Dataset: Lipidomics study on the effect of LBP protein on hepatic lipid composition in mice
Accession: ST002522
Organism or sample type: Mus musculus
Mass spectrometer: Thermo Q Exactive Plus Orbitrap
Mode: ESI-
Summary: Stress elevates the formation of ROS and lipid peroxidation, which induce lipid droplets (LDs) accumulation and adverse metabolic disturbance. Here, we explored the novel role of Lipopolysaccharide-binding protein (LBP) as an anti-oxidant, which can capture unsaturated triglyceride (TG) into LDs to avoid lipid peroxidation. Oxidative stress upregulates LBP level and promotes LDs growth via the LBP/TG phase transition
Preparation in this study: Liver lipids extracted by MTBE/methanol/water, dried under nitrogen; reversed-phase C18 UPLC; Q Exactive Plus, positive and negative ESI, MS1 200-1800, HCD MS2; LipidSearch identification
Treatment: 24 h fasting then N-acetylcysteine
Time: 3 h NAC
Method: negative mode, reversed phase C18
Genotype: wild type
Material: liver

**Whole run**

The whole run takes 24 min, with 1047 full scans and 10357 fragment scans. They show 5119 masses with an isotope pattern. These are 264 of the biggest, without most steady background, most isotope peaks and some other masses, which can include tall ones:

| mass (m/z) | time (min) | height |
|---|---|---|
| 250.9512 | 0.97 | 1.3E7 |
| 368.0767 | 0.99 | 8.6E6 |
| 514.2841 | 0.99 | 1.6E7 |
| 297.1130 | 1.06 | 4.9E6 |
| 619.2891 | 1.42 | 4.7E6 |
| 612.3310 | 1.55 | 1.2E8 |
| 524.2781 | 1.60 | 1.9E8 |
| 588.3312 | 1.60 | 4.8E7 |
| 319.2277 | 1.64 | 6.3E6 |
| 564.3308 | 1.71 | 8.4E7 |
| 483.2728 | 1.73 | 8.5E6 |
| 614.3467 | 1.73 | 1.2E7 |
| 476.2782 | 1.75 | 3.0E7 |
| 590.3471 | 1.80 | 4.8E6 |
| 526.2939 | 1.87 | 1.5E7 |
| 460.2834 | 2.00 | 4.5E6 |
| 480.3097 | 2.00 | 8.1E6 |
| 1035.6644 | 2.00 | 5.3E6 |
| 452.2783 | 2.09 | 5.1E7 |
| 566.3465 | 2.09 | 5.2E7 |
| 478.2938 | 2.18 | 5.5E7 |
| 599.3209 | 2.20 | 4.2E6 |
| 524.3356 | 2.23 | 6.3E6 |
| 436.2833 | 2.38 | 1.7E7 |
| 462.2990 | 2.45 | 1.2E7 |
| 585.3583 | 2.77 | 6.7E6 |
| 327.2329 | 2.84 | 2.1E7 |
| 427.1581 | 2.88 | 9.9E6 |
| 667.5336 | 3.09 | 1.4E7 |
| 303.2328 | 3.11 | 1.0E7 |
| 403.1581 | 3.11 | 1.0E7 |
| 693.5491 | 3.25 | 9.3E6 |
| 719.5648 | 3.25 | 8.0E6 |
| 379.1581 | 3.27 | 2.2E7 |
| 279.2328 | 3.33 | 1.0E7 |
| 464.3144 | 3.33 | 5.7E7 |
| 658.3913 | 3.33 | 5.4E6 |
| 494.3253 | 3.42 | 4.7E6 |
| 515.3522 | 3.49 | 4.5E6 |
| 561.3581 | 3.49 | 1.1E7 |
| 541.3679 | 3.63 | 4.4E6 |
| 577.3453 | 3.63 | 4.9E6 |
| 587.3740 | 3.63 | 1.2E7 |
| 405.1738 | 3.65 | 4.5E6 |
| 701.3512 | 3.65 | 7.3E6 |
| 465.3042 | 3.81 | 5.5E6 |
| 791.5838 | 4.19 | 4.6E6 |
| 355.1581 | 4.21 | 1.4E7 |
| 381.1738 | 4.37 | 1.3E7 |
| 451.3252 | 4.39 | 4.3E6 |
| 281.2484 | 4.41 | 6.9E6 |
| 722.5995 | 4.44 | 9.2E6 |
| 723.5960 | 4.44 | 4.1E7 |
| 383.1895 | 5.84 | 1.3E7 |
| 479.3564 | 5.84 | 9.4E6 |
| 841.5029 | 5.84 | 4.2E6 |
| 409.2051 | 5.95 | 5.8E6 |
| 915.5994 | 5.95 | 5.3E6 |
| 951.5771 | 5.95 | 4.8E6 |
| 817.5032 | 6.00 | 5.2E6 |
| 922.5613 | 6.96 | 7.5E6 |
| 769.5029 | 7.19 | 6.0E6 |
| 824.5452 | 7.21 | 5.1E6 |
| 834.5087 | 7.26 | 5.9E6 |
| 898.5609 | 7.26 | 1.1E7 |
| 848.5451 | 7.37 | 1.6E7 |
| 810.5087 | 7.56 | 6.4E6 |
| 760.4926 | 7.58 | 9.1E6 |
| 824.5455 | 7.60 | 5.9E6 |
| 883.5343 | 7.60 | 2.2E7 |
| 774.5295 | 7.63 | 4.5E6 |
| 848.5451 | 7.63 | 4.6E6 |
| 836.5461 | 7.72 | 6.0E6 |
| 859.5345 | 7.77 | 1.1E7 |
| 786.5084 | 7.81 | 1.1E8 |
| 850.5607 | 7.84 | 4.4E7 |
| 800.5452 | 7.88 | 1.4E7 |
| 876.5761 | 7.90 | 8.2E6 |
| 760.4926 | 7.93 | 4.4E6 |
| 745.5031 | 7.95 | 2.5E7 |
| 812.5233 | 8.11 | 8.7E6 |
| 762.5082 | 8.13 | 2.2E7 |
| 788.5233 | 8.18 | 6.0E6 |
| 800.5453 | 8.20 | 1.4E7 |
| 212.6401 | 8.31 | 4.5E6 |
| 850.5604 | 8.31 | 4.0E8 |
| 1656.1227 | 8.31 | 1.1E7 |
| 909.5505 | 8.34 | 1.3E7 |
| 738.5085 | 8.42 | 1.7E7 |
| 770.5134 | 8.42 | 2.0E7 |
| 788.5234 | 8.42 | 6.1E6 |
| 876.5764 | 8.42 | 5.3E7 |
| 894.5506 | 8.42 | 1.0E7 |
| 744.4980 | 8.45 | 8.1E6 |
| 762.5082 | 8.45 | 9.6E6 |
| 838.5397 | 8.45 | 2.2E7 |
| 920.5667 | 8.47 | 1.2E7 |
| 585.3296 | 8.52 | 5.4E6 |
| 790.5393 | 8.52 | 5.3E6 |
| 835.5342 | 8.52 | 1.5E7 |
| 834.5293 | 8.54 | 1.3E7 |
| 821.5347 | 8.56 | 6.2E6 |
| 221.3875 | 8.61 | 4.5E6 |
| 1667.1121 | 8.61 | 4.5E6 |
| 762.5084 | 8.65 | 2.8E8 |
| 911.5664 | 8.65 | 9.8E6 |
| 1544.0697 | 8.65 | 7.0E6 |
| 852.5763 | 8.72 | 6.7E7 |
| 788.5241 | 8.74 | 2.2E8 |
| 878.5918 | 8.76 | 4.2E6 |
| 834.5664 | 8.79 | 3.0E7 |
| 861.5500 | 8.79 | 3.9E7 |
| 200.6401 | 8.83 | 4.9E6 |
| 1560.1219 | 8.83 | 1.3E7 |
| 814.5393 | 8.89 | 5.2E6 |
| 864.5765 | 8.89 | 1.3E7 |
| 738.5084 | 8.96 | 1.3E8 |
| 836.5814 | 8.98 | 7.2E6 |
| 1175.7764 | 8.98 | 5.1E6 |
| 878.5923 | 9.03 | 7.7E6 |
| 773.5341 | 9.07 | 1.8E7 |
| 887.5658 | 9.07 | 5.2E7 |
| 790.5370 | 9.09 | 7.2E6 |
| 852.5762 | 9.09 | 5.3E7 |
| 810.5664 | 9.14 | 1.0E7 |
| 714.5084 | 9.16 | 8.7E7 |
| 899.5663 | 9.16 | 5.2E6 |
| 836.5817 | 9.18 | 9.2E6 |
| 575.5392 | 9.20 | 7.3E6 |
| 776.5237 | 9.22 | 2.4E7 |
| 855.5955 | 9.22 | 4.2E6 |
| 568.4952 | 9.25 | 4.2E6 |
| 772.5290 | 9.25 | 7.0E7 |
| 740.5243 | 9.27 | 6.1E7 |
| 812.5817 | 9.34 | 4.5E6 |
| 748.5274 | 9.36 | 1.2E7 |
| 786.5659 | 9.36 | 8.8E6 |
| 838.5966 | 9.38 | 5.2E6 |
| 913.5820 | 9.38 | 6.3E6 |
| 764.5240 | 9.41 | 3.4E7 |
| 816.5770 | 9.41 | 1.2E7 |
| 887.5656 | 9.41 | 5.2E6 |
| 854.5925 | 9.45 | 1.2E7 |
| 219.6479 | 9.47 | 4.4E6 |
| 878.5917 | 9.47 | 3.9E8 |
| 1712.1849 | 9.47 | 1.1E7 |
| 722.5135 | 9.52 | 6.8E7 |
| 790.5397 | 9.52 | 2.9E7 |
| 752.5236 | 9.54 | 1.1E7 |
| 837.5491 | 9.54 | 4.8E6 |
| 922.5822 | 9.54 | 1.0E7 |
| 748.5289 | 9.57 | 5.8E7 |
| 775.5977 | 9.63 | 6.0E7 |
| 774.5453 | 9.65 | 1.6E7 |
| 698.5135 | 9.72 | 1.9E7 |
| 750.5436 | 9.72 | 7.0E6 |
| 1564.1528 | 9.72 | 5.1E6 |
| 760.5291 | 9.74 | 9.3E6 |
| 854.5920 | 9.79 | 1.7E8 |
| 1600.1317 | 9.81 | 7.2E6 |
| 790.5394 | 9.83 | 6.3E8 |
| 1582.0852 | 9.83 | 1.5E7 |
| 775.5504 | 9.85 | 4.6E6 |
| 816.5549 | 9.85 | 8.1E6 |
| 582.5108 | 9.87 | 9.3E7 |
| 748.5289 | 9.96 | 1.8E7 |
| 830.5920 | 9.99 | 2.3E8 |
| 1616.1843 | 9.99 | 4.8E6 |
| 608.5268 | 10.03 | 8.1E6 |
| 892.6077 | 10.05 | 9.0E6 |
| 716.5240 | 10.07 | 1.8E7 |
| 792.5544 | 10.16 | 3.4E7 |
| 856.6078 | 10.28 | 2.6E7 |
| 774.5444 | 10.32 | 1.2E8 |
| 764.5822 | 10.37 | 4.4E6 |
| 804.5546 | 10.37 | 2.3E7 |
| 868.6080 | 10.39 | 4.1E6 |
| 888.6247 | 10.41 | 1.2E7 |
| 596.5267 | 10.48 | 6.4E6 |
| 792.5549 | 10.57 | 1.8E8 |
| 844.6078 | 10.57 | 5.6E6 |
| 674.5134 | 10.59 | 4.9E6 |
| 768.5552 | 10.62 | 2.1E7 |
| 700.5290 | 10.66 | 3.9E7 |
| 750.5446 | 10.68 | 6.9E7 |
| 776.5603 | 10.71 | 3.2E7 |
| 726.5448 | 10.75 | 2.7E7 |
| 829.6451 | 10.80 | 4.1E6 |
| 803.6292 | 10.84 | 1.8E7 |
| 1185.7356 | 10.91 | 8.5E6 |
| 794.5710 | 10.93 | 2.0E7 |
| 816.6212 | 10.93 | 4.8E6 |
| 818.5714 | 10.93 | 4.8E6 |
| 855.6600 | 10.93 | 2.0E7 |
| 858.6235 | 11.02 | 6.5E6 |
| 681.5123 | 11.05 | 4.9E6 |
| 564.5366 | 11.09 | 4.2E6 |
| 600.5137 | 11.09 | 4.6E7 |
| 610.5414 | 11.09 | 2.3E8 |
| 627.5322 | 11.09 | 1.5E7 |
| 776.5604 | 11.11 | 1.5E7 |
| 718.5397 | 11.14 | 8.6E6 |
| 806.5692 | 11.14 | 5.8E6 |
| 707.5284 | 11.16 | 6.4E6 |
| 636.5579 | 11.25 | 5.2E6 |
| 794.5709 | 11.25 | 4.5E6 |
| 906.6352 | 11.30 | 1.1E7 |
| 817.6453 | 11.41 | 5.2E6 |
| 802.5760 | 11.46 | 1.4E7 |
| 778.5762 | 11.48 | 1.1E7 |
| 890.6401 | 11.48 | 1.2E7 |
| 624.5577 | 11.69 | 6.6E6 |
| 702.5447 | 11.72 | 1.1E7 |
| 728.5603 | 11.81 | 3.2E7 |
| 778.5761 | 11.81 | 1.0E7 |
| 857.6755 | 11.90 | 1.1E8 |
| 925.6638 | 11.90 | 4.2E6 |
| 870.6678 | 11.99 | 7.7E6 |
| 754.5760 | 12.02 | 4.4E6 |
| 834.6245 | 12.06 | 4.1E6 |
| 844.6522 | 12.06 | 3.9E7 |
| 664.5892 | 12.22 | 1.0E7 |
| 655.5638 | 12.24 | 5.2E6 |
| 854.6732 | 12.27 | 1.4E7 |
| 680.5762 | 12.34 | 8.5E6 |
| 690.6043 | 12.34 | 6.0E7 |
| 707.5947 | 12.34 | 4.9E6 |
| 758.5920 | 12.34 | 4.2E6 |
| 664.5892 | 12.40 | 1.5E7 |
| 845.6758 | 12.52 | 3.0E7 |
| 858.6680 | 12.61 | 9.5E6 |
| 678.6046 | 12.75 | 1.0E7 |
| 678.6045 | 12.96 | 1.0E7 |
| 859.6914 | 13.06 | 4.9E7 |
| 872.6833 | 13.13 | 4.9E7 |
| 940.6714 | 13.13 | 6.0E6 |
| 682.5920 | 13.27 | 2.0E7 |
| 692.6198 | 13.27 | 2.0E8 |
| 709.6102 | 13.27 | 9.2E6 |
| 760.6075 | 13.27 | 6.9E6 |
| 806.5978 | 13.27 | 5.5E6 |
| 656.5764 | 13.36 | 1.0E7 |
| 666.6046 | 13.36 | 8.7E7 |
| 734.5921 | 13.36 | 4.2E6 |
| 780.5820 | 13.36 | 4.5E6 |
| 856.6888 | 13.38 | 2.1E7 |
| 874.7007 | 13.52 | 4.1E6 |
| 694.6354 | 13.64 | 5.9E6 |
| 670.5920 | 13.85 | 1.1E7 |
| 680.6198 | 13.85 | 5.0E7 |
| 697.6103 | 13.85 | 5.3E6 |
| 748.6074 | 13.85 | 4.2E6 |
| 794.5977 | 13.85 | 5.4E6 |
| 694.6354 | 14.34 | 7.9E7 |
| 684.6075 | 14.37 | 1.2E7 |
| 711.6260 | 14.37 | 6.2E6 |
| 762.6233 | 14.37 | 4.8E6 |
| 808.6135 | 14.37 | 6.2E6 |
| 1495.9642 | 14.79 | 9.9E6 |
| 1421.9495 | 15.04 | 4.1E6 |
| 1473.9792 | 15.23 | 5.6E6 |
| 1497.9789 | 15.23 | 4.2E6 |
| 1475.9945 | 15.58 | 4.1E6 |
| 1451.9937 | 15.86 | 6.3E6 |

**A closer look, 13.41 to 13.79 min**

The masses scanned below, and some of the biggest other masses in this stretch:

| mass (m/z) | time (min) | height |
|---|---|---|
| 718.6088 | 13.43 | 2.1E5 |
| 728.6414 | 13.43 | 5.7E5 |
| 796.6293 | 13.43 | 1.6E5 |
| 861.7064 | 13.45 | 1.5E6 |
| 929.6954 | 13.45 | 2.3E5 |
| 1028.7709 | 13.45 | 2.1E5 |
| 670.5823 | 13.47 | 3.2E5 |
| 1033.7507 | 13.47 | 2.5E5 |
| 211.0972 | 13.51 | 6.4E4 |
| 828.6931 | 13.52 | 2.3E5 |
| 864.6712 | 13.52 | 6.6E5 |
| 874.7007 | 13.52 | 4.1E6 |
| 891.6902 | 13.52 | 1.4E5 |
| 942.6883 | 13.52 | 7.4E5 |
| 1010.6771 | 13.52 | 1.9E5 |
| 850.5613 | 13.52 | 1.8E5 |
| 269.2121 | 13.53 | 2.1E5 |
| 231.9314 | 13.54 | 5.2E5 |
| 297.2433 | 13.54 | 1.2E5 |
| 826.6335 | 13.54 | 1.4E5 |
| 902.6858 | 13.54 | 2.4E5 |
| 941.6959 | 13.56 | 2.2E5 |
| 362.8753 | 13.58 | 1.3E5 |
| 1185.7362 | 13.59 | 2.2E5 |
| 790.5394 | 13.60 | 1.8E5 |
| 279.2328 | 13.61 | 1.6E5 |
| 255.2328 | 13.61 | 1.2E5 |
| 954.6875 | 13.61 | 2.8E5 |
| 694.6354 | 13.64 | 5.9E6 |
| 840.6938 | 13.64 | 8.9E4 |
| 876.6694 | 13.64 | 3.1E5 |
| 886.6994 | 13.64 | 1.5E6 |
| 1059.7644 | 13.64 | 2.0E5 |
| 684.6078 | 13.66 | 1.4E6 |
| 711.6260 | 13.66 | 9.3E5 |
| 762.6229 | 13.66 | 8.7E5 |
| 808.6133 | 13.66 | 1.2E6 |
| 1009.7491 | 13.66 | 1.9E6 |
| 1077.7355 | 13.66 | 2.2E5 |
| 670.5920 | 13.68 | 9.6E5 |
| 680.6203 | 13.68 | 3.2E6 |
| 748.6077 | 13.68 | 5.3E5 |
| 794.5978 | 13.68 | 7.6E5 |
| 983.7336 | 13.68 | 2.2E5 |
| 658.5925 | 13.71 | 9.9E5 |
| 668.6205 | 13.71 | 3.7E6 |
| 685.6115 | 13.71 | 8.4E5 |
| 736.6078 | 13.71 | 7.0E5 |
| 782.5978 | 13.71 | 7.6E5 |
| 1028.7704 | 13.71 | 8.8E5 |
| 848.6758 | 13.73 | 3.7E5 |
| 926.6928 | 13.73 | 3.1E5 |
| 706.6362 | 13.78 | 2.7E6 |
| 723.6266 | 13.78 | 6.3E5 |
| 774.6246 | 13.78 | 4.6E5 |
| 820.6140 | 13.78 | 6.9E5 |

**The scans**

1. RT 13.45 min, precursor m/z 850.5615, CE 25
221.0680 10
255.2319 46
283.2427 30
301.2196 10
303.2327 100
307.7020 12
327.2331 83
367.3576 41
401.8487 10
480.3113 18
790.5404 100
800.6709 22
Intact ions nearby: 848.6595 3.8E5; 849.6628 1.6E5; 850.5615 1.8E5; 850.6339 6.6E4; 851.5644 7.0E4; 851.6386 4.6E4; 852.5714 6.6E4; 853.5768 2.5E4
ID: phosphatidylcholine; PC 16:0_22:6; C46H80NO8P; [M+HCOO]-.
Peaks: 255.2319 = C16H31O2-; 283.2427 = C21H31-; 303.2327 = C20H31O2-; 327.2331 = C22H31O2-; 367.3576 = C24H47O2-; 480.3113 = C30H42NO4-; 790.5404 = C45H77NO8P- (C2H4O2 lost)

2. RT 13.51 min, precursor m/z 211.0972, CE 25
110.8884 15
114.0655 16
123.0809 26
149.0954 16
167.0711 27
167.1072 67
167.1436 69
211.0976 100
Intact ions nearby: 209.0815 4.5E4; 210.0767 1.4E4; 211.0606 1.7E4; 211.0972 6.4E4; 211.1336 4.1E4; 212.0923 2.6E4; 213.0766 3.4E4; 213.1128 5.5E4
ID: Losses from the precursor: CO2 to 167.1072.

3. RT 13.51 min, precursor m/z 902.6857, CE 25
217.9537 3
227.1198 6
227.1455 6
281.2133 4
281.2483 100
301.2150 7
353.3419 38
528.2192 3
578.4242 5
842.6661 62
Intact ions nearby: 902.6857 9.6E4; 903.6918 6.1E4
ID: The fragments point to phosphatidylcholine: PC 18:1_23:0, C49H96NO8P, [M+HCOO]-.
Peaks: 281.2483 = C18H33O2-; 353.3419 = C23H45O2-; 842.6661 = C48H93NO8P- (C2H4O2 lost)

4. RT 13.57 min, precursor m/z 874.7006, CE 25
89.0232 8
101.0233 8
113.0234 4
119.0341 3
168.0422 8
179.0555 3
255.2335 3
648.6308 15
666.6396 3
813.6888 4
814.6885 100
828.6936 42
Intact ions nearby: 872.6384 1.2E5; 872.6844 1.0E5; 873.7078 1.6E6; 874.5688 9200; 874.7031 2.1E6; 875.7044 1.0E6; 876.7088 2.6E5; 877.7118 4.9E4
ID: Tentative composition C49H96NO11-. (p = 0.73).
Peaks: 113.0234 = C5H5O3-; 648.6308 = C42H82NO3-; 828.6936 = C48H94NO9- (CH2O2 lost)

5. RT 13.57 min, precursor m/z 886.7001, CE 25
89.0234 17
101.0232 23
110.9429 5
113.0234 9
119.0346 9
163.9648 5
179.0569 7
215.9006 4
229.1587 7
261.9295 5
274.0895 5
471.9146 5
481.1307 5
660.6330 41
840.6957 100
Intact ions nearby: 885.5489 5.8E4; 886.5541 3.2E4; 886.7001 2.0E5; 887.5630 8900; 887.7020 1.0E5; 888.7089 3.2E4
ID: The ion is C50H96NO11-.

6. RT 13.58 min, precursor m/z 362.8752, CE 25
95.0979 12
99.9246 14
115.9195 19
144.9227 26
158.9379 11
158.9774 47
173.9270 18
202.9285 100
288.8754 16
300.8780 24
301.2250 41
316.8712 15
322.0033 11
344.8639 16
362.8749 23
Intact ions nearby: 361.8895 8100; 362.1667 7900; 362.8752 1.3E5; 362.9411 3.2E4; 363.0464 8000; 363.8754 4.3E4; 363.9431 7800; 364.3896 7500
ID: Likely inorganic or metal-containing ion. (p = 0.80)

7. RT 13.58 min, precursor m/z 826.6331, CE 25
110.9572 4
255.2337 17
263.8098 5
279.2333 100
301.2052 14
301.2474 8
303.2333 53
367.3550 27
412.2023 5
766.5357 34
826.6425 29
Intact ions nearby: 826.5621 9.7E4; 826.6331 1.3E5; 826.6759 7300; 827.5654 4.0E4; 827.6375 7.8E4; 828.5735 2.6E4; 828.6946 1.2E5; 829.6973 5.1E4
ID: Likely formula C47H90NO8P ([M-H]-, ion C47H89NO8P-). (p = 0.72).
Peaks: 279.2333 = C18H31O2-; 301.2052 = C19H27NO2-•; 303.2333 = C20H31O2-

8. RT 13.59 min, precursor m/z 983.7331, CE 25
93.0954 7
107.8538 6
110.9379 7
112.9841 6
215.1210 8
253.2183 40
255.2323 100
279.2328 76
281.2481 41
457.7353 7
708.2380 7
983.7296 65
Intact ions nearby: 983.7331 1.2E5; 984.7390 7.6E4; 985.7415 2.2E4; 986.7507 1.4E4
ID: Likely formula C56H105O11P ([M-H]-, ion C56H104O11P-). (p = 0.78).
Peaks: 255.2323 = C16H31O2-; 279.2328 = C18H31O2-; 281.2481 = C18H33O2-; 983.7296 = C56H104O11P- (precursor)
Candidates for C56H105O11P [M-H]-, with the chance of each: CCCCCCC=CCCCCCCCC(=O)OC(COC(=O)CCCCCCCC=CCCCCCCCC)COP(=O)(O)OCC(CO)OC(=O)CCCCCCCCCCCCCCC: 0.23; CCCCCCC=CCCCCCCCC(=O)OCC(COP(=O)(O)OCC(CO)OC(=O)CCCCCCCCCCCCCCC)OC(=O)CCCCCCCC=CCCCCCCCC: 0.07; CCCCCC=CCC=CCCCCCCCC(=O)OCC(COP(=O)(O)OCC(CO)OC(=O)CCCCCCCCCCC)OC(=O)CCCCCCCCCCCCCCCCCCC: 0.07; CCCCCC=CCC=CCCCCCCCC(=O)OCC(COP(=O)(O)OCC(CO)OC(=O)CCCCCCCCCCCCC)OC(=O)CCCCCCCCCCCCCCCCC: 0.07; CCCCCC=CCC=CCCCCCCCC(=O)OC(COC(=O)CCCCCCCCCCCCCCCCCCC)COP(=O)(O)OCC(CO)OC(=O)CCCCCCCCCCC: 0.07; not listed: 0.49

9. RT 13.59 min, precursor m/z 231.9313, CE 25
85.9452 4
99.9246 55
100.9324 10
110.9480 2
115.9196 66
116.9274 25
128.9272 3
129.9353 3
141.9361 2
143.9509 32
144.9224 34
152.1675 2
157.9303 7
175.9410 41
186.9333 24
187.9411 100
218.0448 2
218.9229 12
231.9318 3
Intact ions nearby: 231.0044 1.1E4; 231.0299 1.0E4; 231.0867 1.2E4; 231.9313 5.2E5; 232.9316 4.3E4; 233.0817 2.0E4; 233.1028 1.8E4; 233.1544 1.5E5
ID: Likely inorganic or metal-containing ion. (p = 0.80)

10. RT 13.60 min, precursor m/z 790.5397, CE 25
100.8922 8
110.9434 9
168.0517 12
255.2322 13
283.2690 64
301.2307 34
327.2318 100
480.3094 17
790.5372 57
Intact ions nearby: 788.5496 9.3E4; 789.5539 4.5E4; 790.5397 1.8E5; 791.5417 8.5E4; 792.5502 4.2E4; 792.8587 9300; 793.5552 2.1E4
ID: Likely formula C45H78NO8P ([M-H]-, ion C45H77NO8P-). (p = 0.99). Likely class: Glycerophospholipids.
Peaks: 255.2322 = C16H31O2-; 327.2318 = C22H31O2-; 480.3094 = C23H47NO7P-; 790.5372 = C45H77NO8P- (precursor)

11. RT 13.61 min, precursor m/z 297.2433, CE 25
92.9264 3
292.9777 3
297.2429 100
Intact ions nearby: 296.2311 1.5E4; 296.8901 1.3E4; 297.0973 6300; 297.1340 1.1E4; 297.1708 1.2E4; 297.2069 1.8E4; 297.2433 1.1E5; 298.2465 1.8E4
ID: Tentative composition C18H33O3-. This scan alone may not settle the call.

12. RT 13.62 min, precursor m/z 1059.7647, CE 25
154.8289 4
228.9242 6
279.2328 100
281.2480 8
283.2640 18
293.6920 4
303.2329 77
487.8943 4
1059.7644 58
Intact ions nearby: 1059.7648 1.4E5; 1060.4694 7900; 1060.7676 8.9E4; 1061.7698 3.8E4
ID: Likely formula C62H109O11P ([M-H]-, ion C62H108O11P-). (p = 0.99). Likely class: Glycerophospholipids.
Peaks: 279.2328 = C18H31O2-; 281.2480 = C18H33O2-; 283.2640 = C18H35O2-; 303.2329 = C20H31O2-; 1059.7644 = C62H108O11P- (precursor)

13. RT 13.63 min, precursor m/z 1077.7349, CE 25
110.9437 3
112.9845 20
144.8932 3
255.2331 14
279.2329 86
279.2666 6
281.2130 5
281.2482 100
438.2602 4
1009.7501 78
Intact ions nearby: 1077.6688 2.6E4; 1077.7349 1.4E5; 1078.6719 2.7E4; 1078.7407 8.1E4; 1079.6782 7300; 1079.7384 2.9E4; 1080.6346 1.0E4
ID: Tentative composition C59H107NaO13P-. This ion alone may not settle the call. (p = 0.66).
Peaks: 255.2331 = C16H31O2-; 279.2329 = C18H31O2-; 279.2666 = C17H36NaO-; 281.2482 = C18H33O2-

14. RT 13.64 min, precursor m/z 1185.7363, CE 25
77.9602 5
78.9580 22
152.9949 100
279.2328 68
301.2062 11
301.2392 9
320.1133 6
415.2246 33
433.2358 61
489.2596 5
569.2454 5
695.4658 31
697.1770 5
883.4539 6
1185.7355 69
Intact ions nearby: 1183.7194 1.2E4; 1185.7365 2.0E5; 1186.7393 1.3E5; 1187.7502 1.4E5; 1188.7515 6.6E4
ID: Likely formula C63H112O16P2 ([M-H]-, ion C63H111O16P2-). (p = 0.74). Likely class: Glycerophospholipids.
Peaks: 78.9580 = O3P-; 152.9949 = C3H6O5P-; 279.2328 = C18H31O2-; 301.2062 = C13H35O3P2-; 415.2246 = C21H36O6P-; 433.2358 = C21H38O7P-; 489.2596 = C38H33-; 695.4658 = C39H68O8P-; 883.4539 = C45H73O13P2-; 1185.7355 = C63H111O16P2- (precursor)
Candidates for C63H112O16P2 [M-H]-, with the chance of each: CCCCCC=CCC=CCCCCCCCC(=O)OCC(O)COP(=O)(O)OCC(O)COP(=O)(O)OCC(COC(=O)CCCCCCCC=CCC=CCCCCC)OC(=O)CCCCCCCC=CCC=CCCCCC: 0.43; 1,2,2'-trilinoleoyl-,1'-monolysocardiolipin, CCCCCC=CCC=CCCCCCCCC(=O)OCC(COP(=O)(O)OCC(O)COP(=O)(O)OCC(CO)OC(=O)CCCCCCCC=CCC=CCCCCC)OC(=O)CCCCCCCC=CCC=CCCCCC: 0.15; not listed: 0.42

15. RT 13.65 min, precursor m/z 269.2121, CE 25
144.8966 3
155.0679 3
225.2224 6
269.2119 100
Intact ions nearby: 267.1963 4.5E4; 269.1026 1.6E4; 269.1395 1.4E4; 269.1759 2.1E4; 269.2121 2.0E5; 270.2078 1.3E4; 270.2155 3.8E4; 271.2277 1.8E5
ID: Tentative composition C16H29O3-. (p = 0.59).
Peaks: 225.2224 = C15H29O- (CO2 lost); 269.2119 = C16H29O3- (precursor)

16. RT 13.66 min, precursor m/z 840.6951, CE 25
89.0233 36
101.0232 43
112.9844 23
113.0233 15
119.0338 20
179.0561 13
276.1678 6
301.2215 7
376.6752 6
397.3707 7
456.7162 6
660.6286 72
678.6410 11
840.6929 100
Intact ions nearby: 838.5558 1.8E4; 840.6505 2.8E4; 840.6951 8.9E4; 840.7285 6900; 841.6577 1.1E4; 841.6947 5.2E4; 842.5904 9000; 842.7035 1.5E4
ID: Appears at about the same time as scan 5, and together they fit one molecule, C49H95NO9, as [M+HCOO]- there and [M-H]- here. So this ion is probably C49H94NO9-.

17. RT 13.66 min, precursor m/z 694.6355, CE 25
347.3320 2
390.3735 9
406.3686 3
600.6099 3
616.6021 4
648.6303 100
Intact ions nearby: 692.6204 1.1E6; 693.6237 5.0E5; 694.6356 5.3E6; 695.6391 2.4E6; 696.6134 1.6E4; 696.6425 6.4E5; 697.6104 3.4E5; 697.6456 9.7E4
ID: The ion is C43H84NO5-. (p = 1.00). Likely class: Sphingolipids.
Peaks: 390.3735 = C26H48NO-; 616.6021 = C41H78NO2- (C2H6O3 lost); 648.6303 = C42H82NO3- (CH2O2 lost)

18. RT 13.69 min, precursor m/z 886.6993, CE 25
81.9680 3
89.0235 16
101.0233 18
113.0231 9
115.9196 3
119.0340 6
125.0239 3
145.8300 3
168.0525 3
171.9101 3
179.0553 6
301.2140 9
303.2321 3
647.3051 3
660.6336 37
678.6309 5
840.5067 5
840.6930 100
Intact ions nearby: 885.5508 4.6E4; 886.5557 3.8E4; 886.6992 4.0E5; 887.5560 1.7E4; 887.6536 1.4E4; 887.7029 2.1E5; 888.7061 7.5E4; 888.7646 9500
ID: The ion is C50H96NO11-. (p = 0.96).
Peaks: 89.0235 = C3H5O3-; 101.0233 = C4H5O3-; 119.0340 = C4H7O4-; 179.0553 = C6H11O6-; 840.6930 = C49H94NO9- (CH2O2 lost)

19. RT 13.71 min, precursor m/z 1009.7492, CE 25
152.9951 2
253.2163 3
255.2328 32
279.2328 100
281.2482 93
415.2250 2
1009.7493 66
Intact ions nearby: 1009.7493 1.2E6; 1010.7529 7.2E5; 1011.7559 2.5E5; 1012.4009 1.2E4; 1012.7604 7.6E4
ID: Likely formula C58H107O11P ([M-H]-, ion C58H106O11P-). (p = 0.97). Likely class: Glycerophospholipids.
Peaks: 255.2328 = C16H31O2-; 279.2328 = C18H31O2-; 281.2482 = C18H33O2-; 1009.7493 = C58H106O11P- (precursor)

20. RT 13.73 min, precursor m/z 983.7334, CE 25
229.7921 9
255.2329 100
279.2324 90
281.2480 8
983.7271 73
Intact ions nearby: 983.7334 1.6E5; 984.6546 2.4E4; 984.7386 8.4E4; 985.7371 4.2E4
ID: Likely formula C56H105O11P ([M-H]-, ion C56H104O11P-). (p = 0.81).
Peaks: 255.2329 = C16H31O2-; 279.2324 = C18H31O2-; 281.2480 = C18H33O2-; 983.7271 = C56H104O11P- (precursor)
Candidates for C56H105O11P [M-H]-, with the chance of each: CCCCCC=CCC=CCCCCCCCC(=O)OC(CO)COP(=O)(O)OCC(COC(=O)CCCCCCCCCCC)OC(=O)CCCCCCCCCCCCCCCCCCC: 0.24; CCCCCC=CCC=CCCCCCCCC(=O)OC(COC(=O)CCCCCCCCCCCCCCC)COP(=O)(O)OCC(CO)OC(=O)CCCCCCCCCCCCCCC: 0.09; CCCCCC=CCC=CCCCCCCCC(=O)OC(COC(=O)CCCCCCCCCCCCC)COP(=O)(O)OCC(CO)OC(=O)CCCCCCCCCCCCCCCCC: 0.07; CCCCCC=CCC=CCCCCCCCC(=O)OCC(COP(=O)(O)OCC(CO)OC(=O)CCCCCCCCCCCCCCC)OC(=O)CCCCCCCCCCCCCCC: 0.07; CCCCCC=CCC=CCCCCCCCC(=O)OC(COC(=O)CCCCCCCCCCCCCCCCCCC)COP(=O)(O)OCC(CO)OC(=O)CCCCCCCCCCC: 0.07; not listed: 0.46

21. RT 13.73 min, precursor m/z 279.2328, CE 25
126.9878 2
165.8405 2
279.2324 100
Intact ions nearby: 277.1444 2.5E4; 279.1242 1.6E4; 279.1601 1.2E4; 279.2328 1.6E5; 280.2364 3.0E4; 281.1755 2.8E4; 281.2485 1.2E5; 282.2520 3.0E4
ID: Tentative composition C18H31O2-. This scan alone may not settle the call.

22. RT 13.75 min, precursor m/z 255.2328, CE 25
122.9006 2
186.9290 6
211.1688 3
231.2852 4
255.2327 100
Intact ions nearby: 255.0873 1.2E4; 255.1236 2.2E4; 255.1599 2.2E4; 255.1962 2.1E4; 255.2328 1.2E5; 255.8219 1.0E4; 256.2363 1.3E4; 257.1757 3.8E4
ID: Tentative composition C16H31O2-. May be an in-source fragment.

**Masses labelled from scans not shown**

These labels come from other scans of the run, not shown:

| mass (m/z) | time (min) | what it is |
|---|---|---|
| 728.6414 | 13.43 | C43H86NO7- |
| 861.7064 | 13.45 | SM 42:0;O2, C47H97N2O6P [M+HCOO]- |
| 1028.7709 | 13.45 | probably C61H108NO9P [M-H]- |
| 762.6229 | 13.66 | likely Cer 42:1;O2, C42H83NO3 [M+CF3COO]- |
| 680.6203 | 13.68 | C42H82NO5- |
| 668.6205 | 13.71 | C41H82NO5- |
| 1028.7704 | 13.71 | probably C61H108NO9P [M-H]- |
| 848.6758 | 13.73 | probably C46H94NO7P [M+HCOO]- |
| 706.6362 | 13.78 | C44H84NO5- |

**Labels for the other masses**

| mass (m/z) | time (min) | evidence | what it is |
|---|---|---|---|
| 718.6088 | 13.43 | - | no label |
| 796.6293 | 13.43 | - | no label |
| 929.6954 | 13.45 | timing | probably [M+HCOO+HCOONa]- of the molecule that gives 861.7064 (SM 42:0;O2) |
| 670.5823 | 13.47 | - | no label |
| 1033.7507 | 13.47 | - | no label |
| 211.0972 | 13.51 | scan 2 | no label |
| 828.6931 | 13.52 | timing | probably [M-H]- of the molecule that gives 874.7007 (tentatively C48H95NO9) |
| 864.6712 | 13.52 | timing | probably [M+Cl]- of the molecule that gives 874.7007 (tentatively C48H95NO9) |
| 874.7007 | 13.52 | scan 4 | tentatively C49H96NO11-, which with 828.6931, 864.6712, 891.6902 and 942.6883 fits [M+HCOO]- of C48H95NO9 |
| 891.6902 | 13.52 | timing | probably [M+NO3]- of the molecule that gives 874.7007 (tentatively C48H95NO9) |
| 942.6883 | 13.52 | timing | probably [M+HCOO+HCOONa]- of the molecule that gives 874.7007 (tentatively C48H95NO9) |
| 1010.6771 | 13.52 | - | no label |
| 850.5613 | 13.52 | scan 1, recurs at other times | PC 16:0_22:6, C46H80NO8P [M+HCOO]- (perhaps background, or a peak's tail) |
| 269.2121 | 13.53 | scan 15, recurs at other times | tentatively C16H29O3- (perhaps background, or a peak's tail) |
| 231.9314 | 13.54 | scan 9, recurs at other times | probably an inorganic or metal-containing ion (perhaps background, or a peak's tail) |
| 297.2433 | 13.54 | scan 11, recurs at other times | tentatively C18H33O3- (perhaps background, or a peak's tail) |
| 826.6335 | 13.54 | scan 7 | probably C47H90NO8P [M-H]- |
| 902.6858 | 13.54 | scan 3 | PC 18:1_23:0, C49H96NO8P [M+HCOO]- |
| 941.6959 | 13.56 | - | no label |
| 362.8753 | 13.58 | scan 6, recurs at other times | probably an inorganic or metal-containing ion (perhaps background, or a peak's tail) |
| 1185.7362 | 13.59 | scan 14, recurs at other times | probably C63H112O16P2 [M-H]- (perhaps background, or a peak's tail) |
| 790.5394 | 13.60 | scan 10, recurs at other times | probably C45H78NO8P [M-H]- (perhaps background, or a peak's tail) |
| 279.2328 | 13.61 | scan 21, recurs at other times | tentatively C18H31O2- (perhaps background, or a peak's tail) |
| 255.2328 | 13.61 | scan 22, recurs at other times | tentatively C16H31O2- (perhaps background, or a peak's tail) |
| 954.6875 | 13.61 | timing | probably [M+HCOO+HCOONa]- of the molecule that gives 886.6994 (C49H95NO9) |
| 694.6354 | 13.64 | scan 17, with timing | probably [M+HCOO]- of the molecule that gives 762.6229 (likely Cer 42:1;O2) |
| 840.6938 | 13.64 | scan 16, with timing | probably [M-H]- of the molecule that gives 886.6994 (C49H95NO9) |
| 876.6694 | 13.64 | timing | probably [M+Cl]- of the molecule that gives 886.6994 (C49H95NO9) |
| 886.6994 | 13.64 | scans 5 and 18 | probably C50H96NO11-, which with 840.6938, 876.6694 and 954.6875 fits [M+HCOO]- of C49H95NO9 |
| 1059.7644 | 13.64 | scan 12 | probably C62H109O11P [M-H]- |
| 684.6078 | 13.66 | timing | probably [M+Cl]- of the molecule that gives 762.6229 (likely Cer 42:1;O2) |
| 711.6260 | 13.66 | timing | probably [M+NO3]- of the molecule that gives 762.6229 (likely Cer 42:1;O2) |
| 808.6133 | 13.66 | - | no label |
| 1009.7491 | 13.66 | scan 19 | probably C58H107O11P [M-H]- |
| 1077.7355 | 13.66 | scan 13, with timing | probably [M-H+HCOONa]- of the molecule that gives 1009.7491 (C58H107O11P) |
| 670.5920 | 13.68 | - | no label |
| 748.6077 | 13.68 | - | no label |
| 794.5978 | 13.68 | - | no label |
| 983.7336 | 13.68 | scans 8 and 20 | probably C56H105O11P [M-H]- |
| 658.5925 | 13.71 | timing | probably [M+Cl]- of the molecule that gives 668.6205 (C40H81NO3) |
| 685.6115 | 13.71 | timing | probably [M+NO3]- of the molecule that gives 668.6205 (C40H81NO3) |
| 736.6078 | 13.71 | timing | probably [M+HCOO+HCOONa]- of the molecule that gives 668.6205 (C40H81NO3) |
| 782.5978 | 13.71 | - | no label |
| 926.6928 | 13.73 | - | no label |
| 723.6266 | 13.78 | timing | probably [M+NO3]- of the molecule that gives 706.6362 (C43H83NO3) |
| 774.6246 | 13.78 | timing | probably [M+HCOO+HCOONa]- of the molecule that gives 706.6362 (C43H83NO3) |
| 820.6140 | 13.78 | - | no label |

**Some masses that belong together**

- At 13.45 min, 2 masses probably come from one molecule, SM 42:0;O2 (C47H97N2O6P): 861.7064 [M+HCOO]- and 929.6954 [M+HCOO+HCOONa]-.
- At 13.52 min, 5 masses probably come from one molecule, C48H95NO9: 874.7007 [M+HCOO]-, 828.6931 [M-H]-, 864.6712 [M+Cl]-, 891.6902 [M+NO3]- and 942.6883 [M+HCOO+HCOONa]-.
- At 13.64 min, 4 masses probably come from one molecule, C49H95NO9: 886.6994 [M+HCOO]-, 840.6938 [M-H]-, 876.6694 [M+Cl]- and 954.6875 [M+HCOO+HCOONa]-.
- At 13.66 min, 4 masses probably come from one molecule, likely Cer 42:1;O2 (C42H83NO3): 762.6229 [M+CF3COO]-, 694.6354 [M+HCOO]-, 684.6078 [M+Cl]- and 711.6260 [M+NO3]-.
- At 13.66 min, 2 masses probably come from one molecule, C58H107O11P: 1009.7491 [M-H]- and 1077.7355 [M-H+HCOONa]-.
- At 13.71 min, 4 masses probably come from one molecule, C40H81NO3: 668.6205 [M+HCOO]-, 658.5925 [M+Cl]-, 685.6115 [M+NO3]- and 736.6078 [M+HCOO+HCOONa]-.
- At 13.78 min, 3 masses probably come from one molecule, C43H83NO3: 706.6362 [M+HCOO]-, 723.6266 [M+NO3]- and 774.6246 [M+HCOO+HCOONa]-.